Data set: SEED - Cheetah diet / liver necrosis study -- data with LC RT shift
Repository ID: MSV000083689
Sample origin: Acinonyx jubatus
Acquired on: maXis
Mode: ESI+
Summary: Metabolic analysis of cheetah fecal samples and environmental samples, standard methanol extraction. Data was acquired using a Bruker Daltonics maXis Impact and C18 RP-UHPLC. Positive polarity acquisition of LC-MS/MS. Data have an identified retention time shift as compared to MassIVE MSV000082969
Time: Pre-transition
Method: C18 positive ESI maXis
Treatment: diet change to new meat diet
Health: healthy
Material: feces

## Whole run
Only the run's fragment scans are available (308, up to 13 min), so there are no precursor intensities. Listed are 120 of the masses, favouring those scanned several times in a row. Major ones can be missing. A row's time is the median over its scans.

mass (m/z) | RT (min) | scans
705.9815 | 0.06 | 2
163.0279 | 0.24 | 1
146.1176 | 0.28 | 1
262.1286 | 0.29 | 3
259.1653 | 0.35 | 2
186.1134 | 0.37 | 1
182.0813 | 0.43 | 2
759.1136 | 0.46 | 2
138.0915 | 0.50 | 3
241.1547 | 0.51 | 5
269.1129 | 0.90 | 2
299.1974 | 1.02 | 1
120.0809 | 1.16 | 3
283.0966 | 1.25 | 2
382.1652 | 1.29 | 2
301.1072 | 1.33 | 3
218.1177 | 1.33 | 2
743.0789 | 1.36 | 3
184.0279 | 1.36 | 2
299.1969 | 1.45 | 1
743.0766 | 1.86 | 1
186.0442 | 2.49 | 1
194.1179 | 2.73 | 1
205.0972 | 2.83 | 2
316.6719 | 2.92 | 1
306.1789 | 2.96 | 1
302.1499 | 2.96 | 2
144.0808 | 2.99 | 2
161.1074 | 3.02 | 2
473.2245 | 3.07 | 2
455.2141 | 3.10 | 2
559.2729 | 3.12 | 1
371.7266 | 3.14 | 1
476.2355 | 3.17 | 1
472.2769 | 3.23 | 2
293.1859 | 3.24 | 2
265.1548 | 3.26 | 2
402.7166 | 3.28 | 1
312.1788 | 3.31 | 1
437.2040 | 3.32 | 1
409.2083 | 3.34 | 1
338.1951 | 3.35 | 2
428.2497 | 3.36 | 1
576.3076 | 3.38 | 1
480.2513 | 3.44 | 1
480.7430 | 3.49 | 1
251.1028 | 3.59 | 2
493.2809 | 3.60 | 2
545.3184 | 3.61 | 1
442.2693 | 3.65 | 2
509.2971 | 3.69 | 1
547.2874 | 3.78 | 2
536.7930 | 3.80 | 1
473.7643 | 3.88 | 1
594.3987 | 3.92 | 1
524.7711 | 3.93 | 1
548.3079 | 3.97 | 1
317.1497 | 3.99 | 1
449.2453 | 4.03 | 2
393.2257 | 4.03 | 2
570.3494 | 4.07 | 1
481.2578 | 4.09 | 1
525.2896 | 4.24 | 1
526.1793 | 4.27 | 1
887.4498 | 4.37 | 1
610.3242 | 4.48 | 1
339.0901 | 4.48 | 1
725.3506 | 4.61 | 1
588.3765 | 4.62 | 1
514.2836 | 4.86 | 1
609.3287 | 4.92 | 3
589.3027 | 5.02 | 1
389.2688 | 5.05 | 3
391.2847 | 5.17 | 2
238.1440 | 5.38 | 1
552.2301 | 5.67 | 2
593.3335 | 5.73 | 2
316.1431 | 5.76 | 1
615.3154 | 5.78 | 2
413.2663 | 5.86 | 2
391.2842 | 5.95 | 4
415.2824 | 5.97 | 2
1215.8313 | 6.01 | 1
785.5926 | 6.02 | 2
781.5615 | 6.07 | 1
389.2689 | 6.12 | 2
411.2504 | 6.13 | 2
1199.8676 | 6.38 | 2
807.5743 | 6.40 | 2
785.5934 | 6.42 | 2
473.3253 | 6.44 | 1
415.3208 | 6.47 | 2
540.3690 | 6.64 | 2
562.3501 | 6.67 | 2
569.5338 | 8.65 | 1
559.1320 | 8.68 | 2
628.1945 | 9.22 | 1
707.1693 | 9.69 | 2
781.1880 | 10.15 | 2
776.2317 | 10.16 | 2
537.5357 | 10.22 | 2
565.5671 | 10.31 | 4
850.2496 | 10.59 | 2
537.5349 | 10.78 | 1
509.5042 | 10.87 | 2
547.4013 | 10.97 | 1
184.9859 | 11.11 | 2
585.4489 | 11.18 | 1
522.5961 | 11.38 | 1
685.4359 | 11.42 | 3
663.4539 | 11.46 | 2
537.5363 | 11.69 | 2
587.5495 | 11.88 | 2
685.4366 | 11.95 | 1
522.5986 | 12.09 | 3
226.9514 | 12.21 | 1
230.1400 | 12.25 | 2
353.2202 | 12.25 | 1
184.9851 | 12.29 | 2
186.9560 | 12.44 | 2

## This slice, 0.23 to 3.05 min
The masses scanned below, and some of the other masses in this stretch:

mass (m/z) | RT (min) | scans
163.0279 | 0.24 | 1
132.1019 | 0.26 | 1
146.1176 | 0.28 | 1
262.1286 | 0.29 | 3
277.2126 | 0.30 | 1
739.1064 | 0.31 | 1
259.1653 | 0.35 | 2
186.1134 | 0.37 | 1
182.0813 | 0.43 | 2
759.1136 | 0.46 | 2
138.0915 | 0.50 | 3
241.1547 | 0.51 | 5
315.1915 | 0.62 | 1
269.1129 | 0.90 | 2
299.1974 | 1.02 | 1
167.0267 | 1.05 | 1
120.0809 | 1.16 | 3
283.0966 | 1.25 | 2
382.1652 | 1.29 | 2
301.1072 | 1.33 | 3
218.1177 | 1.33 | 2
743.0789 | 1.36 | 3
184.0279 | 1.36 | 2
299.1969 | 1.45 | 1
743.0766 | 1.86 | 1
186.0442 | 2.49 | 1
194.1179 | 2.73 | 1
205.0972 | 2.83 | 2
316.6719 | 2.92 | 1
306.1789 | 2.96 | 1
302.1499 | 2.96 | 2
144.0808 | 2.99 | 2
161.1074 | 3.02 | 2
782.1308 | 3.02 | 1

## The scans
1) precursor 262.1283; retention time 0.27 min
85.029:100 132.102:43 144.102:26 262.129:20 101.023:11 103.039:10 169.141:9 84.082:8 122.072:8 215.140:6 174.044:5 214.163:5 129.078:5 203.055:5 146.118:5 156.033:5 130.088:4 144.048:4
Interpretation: Fragments are those of a acylcarnitine. Mass fits CAR 4:1;O2, C11H19NO6, as [M+H]+. The places of the oxygens and of any double bond are not determined.
Peak formulas, by exact mass: 84.082 C5H10N+; 85.029 C4H5O2+; 101.023 C4H5O3+; 103.039 C4H7O3+; 132.102 C6H14NO2+; 144.102 C7H14NO2+; 146.118 C7H16NO2+; 203.055 C8H11O6+ (C3H9N lost); 262.129 C11H20NO6+ (precursor)

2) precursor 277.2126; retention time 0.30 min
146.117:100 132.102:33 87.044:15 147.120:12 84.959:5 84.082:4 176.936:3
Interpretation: Fragments with one fitting formula: 132.102 C6H14NO2+, 87.044 C4H7O2+.

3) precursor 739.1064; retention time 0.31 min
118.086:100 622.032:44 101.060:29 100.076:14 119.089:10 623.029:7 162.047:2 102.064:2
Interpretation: Fragments with one fitting formula: 118.086 C5H12NO2+, 100.076 C5H10NO+.

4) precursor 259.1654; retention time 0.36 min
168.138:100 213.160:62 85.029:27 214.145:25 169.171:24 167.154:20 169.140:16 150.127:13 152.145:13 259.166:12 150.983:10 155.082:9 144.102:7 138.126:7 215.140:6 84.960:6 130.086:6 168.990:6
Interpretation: Likely formula C12H22N2O4 ([M+H]+, ion C12H23N2O4+).
Peak formulas, by exact mass: 85.029 C4H5O2+; 130.086 C6H12NO2+; 144.102 C7H14NO2+; 150.127 C10H16N+; 155.082 C7H11N2O2+; 167.154 C10H19N2+ (C2H4O4 lost); 168.138 C10H18NO+ (C2H5NO3 lost); 169.171 C10H21N2+ (C2H2O4 lost); 213.160 C11H21N2O2+ (CH2O2 lost); 215.140 C10H19N2O3+ (C2H4O lost); 259.166 C12H23N2O4+ (precursor)

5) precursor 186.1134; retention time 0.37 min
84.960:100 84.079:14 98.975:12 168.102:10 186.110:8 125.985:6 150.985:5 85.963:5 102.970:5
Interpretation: Tentative composition C9H16NO3+. Much of the strong signal is not assigned to this ion.

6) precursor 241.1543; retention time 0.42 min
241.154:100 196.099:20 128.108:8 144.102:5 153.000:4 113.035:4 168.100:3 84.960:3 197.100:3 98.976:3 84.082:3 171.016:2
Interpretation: Ion formula C12H21N2O3+; adduct and structure open. A better scan would help confirm this.

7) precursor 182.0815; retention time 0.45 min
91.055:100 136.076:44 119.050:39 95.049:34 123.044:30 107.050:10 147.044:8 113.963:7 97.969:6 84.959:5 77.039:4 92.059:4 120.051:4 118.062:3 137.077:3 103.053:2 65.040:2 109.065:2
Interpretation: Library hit: Tyrosine; C9H11NO3; [M+H]+; NC(Cc1ccc(O)cc1)C(=O)O. Isomers are not excluded. (Organic acids and derivatives > Carboxylic acids and derivatives).
Peak formulas, by exact mass: 77.039 C6H5+ phenyl; 91.055 C7H7+ benzyl/tropylium; 95.049 C6H7O+ (C3H5NO2 lost); 107.050 C7H7O+ hydroxybenzyl; 119.050 C8H7O+ (CH5NO2 lost); 123.044 C7H7O2+ (C2H5NO lost); 136.076 C8H10NO+ tyrosine immonium

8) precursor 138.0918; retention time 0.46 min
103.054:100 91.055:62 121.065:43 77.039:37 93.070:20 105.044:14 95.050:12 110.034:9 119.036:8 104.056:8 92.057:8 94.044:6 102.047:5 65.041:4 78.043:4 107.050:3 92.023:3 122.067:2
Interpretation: Ion formula C8H12NO+; adduct and structure open. Class: Benzene and substituted derivatives.
Peak formulas, by exact mass: 77.039 C6H5+ (C2H7NO lost); 91.055 C7H7+ (CH5NO lost); 93.070 C7H9+ (CH3NO lost); 95.050 C6H7O+ (C2H5N lost); 103.054 C8H7+ (H2O + NH3 lost); 121.065 C8H9O+ (NH3 lost)

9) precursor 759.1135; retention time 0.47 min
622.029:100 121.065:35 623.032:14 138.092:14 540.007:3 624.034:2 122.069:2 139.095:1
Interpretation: Fragments with one fitting formula: 138.092 C8H12NO+, 121.065 C8H9O+.

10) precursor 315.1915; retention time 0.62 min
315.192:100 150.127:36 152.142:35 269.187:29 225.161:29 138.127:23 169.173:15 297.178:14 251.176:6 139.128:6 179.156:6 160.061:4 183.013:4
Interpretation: Tentative composition C15H27N2O5+. A better scan would help confirm this.

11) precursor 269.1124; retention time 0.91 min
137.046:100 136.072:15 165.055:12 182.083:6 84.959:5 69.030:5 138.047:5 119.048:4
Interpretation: Tentative composition C12H17N2O5+. A better scan would help confirm this.

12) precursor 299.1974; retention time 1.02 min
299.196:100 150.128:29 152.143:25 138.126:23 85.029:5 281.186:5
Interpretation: Tentative composition C15H27N2O4+. A better scan would help confirm this.
Peak formulas, by exact mass: 85.029 C4H5O2+; 150.128 C10H16N+; 152.143 C10H18N+; 281.186 C15H25N2O3+ (H2O lost); 299.196 C15H27N2O4+ (precursor)

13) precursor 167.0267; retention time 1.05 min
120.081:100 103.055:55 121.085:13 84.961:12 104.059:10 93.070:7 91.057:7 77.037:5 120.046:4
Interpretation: Fragments with one fitting formula: 103.055 C8H7+.

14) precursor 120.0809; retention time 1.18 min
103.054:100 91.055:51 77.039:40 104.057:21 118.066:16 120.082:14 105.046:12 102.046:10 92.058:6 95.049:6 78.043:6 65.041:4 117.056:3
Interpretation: Ion formula C8H10N+; adduct and structure open.
Peak formulas, by exact mass: 77.039 C6H5+ (C2H5N lost); 91.055 C7H7+ (CH3N lost); 102.046 C8H6+•; 103.054 C8H7+ (NH3 lost); 120.082 C8H10N+ (precursor)

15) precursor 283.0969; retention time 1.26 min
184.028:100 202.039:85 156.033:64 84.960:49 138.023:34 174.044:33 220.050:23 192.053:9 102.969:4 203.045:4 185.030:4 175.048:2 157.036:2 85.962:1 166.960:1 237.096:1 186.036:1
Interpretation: Likely calcium adduct ion: CaC11H19N2O4+.

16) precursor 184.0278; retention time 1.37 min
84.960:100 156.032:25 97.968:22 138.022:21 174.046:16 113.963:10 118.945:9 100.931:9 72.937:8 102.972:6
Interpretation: Likely inorganic or metal-containing ion.

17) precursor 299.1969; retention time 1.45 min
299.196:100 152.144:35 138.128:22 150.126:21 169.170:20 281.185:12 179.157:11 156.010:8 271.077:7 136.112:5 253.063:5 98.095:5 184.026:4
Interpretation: Likely formula C15H26N2O4 ([M+H]+, ion C15H27N2O4+). Class: Quinolizidines.
Peak formulas, by exact mass: 136.112 C9H14N+; 138.128 C9H16N+; 152.144 C10H18N+; 169.170 C10H21N2+; 299.196 C15H27N2O4+ (precursor)
Possible structures for C15H26N2O4 [M+H]+ (probability): O=C(O)CCC(O)C(=O)NCC1CCCN2CCCCC12 (in silico) (0.16); O=C(CC(O)CO)C(=O)NCC1CCCN2CCCCC12 (in silico) (0.03); something else (0.81)

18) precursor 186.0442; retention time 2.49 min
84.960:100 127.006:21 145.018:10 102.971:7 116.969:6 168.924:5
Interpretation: Likely calcium adduct ion: CaC6H12NO3+.

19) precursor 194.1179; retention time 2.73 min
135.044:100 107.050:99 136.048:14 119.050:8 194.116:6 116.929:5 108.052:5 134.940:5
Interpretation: Ion formula C11H16NO2+; adduct and structure open.
Peak formulas, by exact mass: 107.050 C7H7O+ (C4H9NO lost); 135.044 C8H7O2+ (C3H9N lost); 194.116 C11H16NO2+ (precursor)
Possible structures (probability): (4-carboxyphenyl)methyl-trimethylazanium, C[N+](C)(C)Cc1ccc(C(=O)O)cc1 as [M]+ (0.14); 2-phenyl-2-(trimethylazaniumyl)acetate, C[N+](C)(C)C(C(=O)[O-])c1ccccc1 as [M+H]+ (0.03); C[N+](C)(C)CC(=O)c1ccc(O)cc1 as [M]+ (in silico) (0.03); something else (0.80)

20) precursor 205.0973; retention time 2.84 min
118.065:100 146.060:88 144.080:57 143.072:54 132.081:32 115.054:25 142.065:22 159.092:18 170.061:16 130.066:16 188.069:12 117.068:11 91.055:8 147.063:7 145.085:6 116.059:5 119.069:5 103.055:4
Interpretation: C11H12N2O2, seen as [M+H]+. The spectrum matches Tryptophan, NC(Cc1c[nH]c2ccccc12)C(=O)O (MSI level 2). Class: Organoheterocyclic compounds > Indoles and derivatives.
Peak formulas, by exact mass: 91.055 C7H7+; 115.054 C9H7+ (C2H6N2O2 lost); 118.065 C8H8N+ (C3H5NO2 lost); 130.066 C9H8N+ indolylmethyl (quinolinium); 132.081 C9H10N+ (C2H3NO2 lost); 142.065 C10H8N+ (CH5NO2 lost); 143.072 C10H9N+•; 144.080 C10H10N+ (CH3NO2 lost); 146.060 C9H8NO+ (C2H5NO lost); 159.092 C10H11N2+ tryptophan immonium; 170.061 C11H8NO+ (H2O + NH3 lost)

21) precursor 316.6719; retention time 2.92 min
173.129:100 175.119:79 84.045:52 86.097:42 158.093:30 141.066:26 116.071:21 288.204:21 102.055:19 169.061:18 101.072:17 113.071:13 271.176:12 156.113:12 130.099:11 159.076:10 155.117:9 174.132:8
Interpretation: Fragments with one fitting formula: 116.071 C5H10NO2+, 113.071 C5H9N2O+, 102.055 C4H8NO2+, 86.097 C5H12N+, 84.045 C4H6NO+. Possible markers: 86.097 (leucine or isoleucine immonium), 84.045 (glutamate or glutamine fragment).

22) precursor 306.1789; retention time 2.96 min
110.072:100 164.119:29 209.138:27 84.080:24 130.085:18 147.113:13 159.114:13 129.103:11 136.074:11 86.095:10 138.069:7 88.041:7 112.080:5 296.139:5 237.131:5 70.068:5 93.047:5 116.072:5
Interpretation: Fragments with one fitting formula: 164.119 C9H14N3+, 147.113 C6H15N2O2+, 129.103 C6H13N2O+, 110.072 C5H8N3+, 84.080 C5H10N+. Possible markers: 110.072 (histidine immonium), 84.080 (lysine or pipecolate immonium).

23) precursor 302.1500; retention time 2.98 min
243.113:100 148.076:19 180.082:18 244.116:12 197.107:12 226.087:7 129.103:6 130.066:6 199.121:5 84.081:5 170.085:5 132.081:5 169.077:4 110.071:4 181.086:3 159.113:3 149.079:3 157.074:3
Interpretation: Tentative composition C16H20N3O3+. A better scan would help confirm this.
Peak formulas, by exact mass: 84.081 C5H10N+; 129.103 C6H13N2O+; 130.066 C9H8N+; 132.081 C9H10N+; 148.076 C9H10NO+; 169.077 C11H9N2+; 180.082 C13H10N+; 197.107 C13H13N2+; 226.087 C14H12NO2+ (C2H8N2O lost); 243.113 C14H15N2O2+ (C2H5NO lost)

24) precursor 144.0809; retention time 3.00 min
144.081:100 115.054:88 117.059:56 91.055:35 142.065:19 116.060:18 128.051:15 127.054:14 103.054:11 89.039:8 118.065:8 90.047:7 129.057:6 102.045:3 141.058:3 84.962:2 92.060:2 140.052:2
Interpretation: Ion formula C10H10N+; adduct and structure open. Class: Indoles and derivatives.
Peak formulas, by exact mass: 89.039 C7H5+ (C3H5N lost); 91.055 C7H7+ (C3H3N lost); 103.054 C8H7+ (C2H3N lost); 115.054 C9H7+ (CH3N lost); 118.065 C8H8N+ (C2H2 lost); 127.054 C10H7+ (NH3 lost); 144.081 C10H10N+ (precursor)

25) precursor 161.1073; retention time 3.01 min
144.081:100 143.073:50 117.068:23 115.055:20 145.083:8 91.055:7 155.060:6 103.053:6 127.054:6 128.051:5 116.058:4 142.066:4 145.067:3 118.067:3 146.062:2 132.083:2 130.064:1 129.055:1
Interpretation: Likely Tryptamine, NCCc1c[nH]c2ccccc12 (C10H12N2, [M+H]+). Class: Indoles and derivatives.
Peak formulas, by exact mass: 91.055 C7H7+ (C3H6N2 lost); 103.053 C8H7+ (C2H6N2 lost); 115.055 C9H7+ (CH6N2 lost); 143.073 C10H9N+•; 144.081 C10H10N+ (NH3 lost)
Possible structures for C10H12N2 [M+H]+ (probability): Tryptamine, NCCc1c[nH]c2ccccc12 (0.83); something else (0.17)

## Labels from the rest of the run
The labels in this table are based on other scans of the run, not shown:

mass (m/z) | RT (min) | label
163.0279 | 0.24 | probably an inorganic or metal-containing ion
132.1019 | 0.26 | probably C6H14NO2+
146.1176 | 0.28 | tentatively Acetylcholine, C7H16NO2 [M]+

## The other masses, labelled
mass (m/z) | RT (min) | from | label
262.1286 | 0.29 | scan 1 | CAR 4:1;O2, C11H19NO6 [M+H]+
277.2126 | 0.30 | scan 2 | unassigned
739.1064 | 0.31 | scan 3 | unassigned
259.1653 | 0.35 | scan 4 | probably C12H22N2O4 [M+H]+
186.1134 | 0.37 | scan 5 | tentatively C9H16NO3+ (the spectrum may be mixed)
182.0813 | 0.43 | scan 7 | putatively Tyrosine, C9H11NO3 [M+H]+
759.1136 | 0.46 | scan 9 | unassigned
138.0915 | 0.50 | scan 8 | C8H12NO+
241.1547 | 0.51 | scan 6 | probably C12H21N2O3+
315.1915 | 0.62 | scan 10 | tentatively C15H27N2O5+
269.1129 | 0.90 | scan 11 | tentatively C12H17N2O5+
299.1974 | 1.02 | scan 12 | tentatively C15H27N2O4+
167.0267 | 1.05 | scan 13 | unassigned
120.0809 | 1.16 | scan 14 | C8H10N+
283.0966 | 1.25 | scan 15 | probably a calcium adduct ion
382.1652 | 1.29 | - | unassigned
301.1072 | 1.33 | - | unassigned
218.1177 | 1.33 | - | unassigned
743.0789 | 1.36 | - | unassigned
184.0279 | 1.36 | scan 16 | probably an inorganic or metal-containing ion
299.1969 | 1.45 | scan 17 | probably C15H26N2O4 [M+H]+
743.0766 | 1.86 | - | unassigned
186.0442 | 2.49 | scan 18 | probably a calcium adduct ion
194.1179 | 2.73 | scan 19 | C11H16NO2+
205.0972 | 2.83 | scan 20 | putatively Tryptophan, C11H12N2O2 [M+H]+
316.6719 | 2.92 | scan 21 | unassigned
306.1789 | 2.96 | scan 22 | unassigned
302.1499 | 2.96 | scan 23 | tentatively C16H20N3O3+
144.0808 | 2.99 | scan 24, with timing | probably [M+H-NH3]+ of the molecule that gives 161.1074 (likely Tryptamine)
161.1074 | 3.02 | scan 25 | likely Tryptamine, C10H12N2 [M+H]+
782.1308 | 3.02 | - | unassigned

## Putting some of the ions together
- At 3.02 min, 2 masses probably come from one molecule, likely Tryptamine (C10H12N2): 161.1074 [M+H]+ and 144.0808 [M+H-NH3]+.